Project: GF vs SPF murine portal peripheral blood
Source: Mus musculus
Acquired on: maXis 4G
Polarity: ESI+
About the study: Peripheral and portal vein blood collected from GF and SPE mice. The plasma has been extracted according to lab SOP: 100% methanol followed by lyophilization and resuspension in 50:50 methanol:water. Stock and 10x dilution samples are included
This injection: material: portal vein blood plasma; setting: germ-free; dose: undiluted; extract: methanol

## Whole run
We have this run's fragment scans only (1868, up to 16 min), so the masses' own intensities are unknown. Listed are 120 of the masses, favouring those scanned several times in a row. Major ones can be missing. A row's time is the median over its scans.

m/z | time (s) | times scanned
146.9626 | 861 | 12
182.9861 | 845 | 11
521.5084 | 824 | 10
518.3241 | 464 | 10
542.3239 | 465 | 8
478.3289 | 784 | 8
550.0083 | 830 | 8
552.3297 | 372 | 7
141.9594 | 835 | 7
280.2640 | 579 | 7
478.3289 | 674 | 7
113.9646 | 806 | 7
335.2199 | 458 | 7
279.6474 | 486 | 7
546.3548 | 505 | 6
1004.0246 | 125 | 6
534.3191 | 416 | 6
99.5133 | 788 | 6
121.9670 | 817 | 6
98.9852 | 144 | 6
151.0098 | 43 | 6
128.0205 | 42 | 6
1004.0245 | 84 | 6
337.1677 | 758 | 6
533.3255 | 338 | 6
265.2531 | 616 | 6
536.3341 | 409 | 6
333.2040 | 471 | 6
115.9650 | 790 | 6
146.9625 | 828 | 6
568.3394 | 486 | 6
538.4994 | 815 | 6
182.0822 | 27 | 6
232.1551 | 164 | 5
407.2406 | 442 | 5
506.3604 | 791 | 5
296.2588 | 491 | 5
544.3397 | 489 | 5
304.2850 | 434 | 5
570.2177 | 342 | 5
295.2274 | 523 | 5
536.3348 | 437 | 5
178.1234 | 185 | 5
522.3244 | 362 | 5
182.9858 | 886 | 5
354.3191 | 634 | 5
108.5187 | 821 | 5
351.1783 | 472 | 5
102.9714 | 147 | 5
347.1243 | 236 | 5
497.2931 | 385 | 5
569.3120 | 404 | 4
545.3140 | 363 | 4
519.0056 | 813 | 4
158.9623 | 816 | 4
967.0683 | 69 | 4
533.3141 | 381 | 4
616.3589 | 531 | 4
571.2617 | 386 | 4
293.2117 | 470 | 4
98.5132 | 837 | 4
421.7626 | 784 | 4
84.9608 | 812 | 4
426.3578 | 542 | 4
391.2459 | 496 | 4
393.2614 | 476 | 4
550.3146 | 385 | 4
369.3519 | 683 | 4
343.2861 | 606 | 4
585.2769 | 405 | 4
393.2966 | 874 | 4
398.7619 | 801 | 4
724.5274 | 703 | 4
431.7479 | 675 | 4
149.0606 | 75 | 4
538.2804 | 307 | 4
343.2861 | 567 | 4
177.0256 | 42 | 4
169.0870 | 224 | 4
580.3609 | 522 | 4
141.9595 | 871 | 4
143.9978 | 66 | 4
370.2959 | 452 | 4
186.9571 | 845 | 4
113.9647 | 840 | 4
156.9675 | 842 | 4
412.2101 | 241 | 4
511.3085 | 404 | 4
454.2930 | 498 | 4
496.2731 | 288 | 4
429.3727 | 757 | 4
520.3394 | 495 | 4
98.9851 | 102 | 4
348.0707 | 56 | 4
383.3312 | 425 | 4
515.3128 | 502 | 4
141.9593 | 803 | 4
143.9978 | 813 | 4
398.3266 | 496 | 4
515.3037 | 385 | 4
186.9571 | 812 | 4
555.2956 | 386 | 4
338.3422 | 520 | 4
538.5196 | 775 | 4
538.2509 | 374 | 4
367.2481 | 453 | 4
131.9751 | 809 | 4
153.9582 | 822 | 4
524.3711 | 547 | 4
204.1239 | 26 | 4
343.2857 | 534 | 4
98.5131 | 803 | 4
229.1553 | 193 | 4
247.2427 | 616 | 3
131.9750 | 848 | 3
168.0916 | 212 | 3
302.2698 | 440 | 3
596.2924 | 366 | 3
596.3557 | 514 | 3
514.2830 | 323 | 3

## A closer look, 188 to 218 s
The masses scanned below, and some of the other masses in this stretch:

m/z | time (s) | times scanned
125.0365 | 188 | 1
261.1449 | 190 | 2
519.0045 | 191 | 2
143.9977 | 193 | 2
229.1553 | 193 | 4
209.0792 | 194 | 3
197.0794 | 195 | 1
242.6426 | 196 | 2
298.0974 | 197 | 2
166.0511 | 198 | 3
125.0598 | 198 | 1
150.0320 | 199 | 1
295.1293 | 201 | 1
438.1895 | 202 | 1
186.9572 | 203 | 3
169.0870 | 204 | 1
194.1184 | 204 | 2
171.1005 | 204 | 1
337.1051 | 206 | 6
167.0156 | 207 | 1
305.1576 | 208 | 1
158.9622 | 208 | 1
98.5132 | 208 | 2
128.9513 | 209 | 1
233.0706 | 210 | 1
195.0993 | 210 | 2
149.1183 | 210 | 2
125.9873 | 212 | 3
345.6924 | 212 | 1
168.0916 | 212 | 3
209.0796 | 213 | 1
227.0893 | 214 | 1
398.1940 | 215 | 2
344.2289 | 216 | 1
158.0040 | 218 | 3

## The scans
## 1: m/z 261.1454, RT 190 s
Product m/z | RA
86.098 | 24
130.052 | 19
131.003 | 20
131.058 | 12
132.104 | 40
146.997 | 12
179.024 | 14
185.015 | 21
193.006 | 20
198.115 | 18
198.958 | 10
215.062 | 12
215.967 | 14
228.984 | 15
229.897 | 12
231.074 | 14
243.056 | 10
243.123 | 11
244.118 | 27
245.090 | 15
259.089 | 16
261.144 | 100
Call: Losses from the precursor: C5H7NO3 to 132.104.

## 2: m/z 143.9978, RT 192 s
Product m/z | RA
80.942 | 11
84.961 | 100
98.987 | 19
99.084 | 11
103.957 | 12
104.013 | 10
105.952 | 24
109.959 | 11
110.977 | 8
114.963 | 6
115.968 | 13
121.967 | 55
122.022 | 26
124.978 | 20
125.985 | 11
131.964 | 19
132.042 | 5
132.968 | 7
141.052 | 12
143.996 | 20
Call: Likely inorganic or metal-containing ion.

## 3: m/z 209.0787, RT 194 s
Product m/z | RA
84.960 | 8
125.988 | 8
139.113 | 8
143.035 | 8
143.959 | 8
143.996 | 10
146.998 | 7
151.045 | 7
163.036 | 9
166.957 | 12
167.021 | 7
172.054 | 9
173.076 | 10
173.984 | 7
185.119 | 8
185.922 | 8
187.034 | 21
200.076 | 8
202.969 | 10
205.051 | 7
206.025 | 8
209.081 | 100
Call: Unknown.

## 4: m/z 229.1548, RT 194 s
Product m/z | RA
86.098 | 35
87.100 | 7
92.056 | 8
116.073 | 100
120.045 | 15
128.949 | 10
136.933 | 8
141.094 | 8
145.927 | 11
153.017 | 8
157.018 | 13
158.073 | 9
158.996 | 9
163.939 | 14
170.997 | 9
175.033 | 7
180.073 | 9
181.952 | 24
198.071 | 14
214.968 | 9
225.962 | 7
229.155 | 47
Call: Tentative composition C11H21N2O3+. This spectrum alone may not be enough to confirm it. Much of the strong signal is not assigned to this ion.

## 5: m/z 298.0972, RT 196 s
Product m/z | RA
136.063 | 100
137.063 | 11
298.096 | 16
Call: Tentatively 5'-methylthioadenosine, CSCC1OC(n2cnc3c(N)ncnc32)C(O)C1O or a related isomer (C11H15N5O3S, [M+H]+).
Candidates for C11H15N5O3S [M+H]+, with the chance of each: 5'-methylthioadenosine, CSCC1OC(n2cnc3c(N)ncnc32)C(O)C1O: 29%; other: 71%
Fragment ions: 298.096 = C11H16N5O3S+ (precursor); 137.063 = C5H13O2S+; 136.063 = C5H6N5+

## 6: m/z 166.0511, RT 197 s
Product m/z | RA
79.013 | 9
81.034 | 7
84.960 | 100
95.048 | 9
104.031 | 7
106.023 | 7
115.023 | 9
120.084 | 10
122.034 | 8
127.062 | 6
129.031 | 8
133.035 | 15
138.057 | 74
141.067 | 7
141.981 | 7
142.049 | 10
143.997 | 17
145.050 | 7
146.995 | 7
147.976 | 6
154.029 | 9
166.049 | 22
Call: Losses from the precursor: CO to 138.057. Small ions: 81.034 C5H5O+.

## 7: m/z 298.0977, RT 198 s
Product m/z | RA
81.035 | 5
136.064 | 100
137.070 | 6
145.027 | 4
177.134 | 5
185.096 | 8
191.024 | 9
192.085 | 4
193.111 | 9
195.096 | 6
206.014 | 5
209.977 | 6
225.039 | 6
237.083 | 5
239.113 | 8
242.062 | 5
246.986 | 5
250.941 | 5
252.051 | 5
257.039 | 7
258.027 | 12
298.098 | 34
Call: Tentatively 5'-methylthioadenosine, CSCC1OC(n2cnc3c(N)ncnc32)C(O)C1O or a related isomer (C11H15N5O3S, [M+H]+). A better scan would help confirm this.
Candidates for C11H15N5O3S [M+H]+, with the chance of each: 5'-methylthioadenosine, CSCC1OC(n2cnc3c(N)ncnc32)C(O)C1O: 25%; other: 75%
Fragment ions: 298.098 = C11H16N5O3S+ (precursor); 195.096 = C10H15N2S+; 191.024 = C4H7N4O3S+; 136.064 = C7H8N2O+•

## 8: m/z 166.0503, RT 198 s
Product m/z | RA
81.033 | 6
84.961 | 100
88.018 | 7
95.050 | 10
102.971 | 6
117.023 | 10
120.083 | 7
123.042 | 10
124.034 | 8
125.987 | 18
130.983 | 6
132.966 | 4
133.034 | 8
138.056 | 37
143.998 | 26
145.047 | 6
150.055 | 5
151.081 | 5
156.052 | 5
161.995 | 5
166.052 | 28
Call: Losses from the precursor: CO to 138.056. Small ions: 81.033 C5H5O+.

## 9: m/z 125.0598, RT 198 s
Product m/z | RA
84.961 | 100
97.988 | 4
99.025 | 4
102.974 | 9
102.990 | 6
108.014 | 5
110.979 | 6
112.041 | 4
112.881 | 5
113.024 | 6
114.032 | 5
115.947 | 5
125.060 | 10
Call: Tentative composition C7H9O2+. This spectrum alone may not be enough to confirm it. Much of the strong signal is not assigned to this ion.

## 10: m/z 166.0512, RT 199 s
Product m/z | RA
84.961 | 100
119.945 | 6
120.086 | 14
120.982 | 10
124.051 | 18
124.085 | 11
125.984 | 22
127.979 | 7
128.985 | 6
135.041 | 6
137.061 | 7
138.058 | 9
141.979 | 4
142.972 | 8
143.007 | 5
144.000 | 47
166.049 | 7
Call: Unknown.

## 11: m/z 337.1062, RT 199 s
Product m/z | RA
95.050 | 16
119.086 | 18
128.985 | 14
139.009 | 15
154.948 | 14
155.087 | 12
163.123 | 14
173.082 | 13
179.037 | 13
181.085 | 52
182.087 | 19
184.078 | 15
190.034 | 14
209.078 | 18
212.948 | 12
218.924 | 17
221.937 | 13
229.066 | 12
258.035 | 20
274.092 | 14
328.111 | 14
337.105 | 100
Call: Small ions: 119.086 C9H11+, 95.050 C6H7O+.

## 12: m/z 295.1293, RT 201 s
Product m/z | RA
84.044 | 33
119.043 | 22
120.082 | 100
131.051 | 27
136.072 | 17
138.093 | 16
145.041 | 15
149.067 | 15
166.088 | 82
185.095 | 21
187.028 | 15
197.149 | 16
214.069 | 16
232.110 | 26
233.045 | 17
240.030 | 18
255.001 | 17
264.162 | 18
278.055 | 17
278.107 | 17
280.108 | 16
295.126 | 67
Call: Losses from the precursor: C5H7NO3 to 166.088. Small ions: 120.082 C8H10N+, 84.044 C4H6NO+. Commonly read as 120.082 (phenylalanine immonium), 84.044 (glutamate or glutamine fragment), though other structures fit.

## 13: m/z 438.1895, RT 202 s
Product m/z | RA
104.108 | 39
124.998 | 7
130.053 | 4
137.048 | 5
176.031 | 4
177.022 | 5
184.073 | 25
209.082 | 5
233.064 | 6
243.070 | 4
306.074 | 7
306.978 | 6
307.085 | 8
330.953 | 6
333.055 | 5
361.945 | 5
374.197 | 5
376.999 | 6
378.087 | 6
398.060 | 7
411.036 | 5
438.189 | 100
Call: Small ions: 104.108 C5H14NO+. Commonly read as 104.108 (choline), though other structures fit.

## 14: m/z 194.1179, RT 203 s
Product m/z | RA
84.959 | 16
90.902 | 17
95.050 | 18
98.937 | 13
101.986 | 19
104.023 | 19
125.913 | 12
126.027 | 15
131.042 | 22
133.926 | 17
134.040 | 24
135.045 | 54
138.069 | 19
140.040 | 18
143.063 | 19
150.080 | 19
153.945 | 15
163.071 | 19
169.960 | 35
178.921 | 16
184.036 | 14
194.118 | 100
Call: Tentative composition C11H16NO2+. A better scan would help confirm this. Much of the strong signal is not assigned to this ion.

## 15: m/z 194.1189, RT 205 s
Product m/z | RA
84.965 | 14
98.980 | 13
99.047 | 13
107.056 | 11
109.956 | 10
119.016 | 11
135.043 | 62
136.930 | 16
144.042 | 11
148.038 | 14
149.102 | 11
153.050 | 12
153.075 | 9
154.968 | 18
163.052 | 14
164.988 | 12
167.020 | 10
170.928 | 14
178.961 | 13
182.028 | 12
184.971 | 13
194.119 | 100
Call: Likely inorganic or metal-containing ion. A better scan would help confirm this.

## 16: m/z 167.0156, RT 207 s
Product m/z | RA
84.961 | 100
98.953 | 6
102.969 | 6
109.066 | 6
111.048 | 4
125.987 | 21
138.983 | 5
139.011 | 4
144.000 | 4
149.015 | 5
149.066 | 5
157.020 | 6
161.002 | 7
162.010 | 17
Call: Probably not a sample metabolite as such: manganese adduct ion, MnC6H10NO+.

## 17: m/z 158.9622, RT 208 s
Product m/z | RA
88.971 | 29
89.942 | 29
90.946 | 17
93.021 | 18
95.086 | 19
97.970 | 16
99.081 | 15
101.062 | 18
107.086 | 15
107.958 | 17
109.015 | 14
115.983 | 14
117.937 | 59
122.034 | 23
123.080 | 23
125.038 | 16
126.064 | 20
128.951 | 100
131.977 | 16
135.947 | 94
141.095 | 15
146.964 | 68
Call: Not annotated.

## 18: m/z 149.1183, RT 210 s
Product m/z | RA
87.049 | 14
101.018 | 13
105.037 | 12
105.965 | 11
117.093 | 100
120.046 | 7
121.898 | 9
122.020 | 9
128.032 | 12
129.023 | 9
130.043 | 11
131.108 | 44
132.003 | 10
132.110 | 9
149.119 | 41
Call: Losses from the precursor: H2O to 131.108, CH4O to 117.093.

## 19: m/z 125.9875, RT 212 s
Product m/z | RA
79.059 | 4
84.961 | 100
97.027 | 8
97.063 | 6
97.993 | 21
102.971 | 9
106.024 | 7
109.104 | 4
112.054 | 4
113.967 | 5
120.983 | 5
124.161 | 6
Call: Likely inorganic or metal-containing ion. A better scan would help confirm this.

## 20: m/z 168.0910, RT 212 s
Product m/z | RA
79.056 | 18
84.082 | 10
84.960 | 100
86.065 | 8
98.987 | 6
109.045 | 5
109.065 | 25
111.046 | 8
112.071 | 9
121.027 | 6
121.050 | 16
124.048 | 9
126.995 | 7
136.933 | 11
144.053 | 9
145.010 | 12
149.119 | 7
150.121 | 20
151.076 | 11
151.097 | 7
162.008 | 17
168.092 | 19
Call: No annotation.

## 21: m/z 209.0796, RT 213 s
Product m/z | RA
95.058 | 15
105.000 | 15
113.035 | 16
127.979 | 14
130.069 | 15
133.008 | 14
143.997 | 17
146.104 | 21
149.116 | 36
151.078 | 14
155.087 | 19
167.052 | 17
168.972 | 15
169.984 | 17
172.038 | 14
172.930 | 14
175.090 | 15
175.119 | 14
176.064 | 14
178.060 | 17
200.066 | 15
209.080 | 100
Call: No annotation.

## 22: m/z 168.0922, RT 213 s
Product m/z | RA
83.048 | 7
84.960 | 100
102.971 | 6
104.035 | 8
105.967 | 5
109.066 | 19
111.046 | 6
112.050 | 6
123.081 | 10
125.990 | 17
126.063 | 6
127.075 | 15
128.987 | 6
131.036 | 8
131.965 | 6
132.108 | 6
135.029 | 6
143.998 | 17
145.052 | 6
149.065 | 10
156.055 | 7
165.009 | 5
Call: Unassigned.

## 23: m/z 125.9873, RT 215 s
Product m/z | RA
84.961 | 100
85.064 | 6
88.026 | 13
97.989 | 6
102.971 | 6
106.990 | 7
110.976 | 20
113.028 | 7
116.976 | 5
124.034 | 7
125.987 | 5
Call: Likely inorganic or metal-containing ion.

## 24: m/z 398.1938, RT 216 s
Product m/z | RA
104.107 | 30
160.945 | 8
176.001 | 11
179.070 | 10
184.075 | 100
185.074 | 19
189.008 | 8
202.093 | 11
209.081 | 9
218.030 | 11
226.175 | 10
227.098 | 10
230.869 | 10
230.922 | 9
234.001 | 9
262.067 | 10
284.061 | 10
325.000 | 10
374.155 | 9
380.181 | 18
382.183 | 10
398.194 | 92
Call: Tentative composition C16H33NO8P+.

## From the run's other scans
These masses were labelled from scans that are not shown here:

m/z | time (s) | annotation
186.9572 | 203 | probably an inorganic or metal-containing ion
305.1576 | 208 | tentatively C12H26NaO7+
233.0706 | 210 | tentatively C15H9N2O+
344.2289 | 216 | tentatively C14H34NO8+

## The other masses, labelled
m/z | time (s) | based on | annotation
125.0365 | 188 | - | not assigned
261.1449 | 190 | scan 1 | not assigned
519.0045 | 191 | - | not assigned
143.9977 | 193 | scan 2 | probably an inorganic or metal-containing ion
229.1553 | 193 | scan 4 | tentatively C11H21N2O3+ (the spectrum may be mixed)
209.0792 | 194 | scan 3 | not assigned
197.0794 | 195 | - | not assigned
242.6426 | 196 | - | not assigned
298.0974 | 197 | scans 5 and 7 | tentatively 5'-methylthioadenosine or an isomer, C11H15N5O3S [M+H]+
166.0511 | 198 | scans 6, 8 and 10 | not assigned
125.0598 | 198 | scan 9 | tentatively C7H9O2+ (the spectrum may be mixed)
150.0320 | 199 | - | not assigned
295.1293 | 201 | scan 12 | not assigned
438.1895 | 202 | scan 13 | not assigned
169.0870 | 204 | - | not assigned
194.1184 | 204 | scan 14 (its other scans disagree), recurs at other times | tentatively C11H16NO2+ (the spectrum may be mixed) (perhaps background, or a peak's tail)
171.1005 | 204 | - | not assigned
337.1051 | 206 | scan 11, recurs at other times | not assigned (perhaps background, or a peak's tail)
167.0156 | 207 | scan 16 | probably a manganese adduct ion
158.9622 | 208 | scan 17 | not assigned
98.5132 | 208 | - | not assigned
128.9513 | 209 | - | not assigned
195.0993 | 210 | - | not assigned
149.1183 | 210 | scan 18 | not assigned
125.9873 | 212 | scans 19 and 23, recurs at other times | probably an inorganic or metal-containing ion (perhaps background, or a peak's tail)
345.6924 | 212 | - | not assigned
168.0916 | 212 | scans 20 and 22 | not assigned
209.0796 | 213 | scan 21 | not assigned
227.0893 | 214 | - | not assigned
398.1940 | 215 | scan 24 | tentatively C16H33NO8P+
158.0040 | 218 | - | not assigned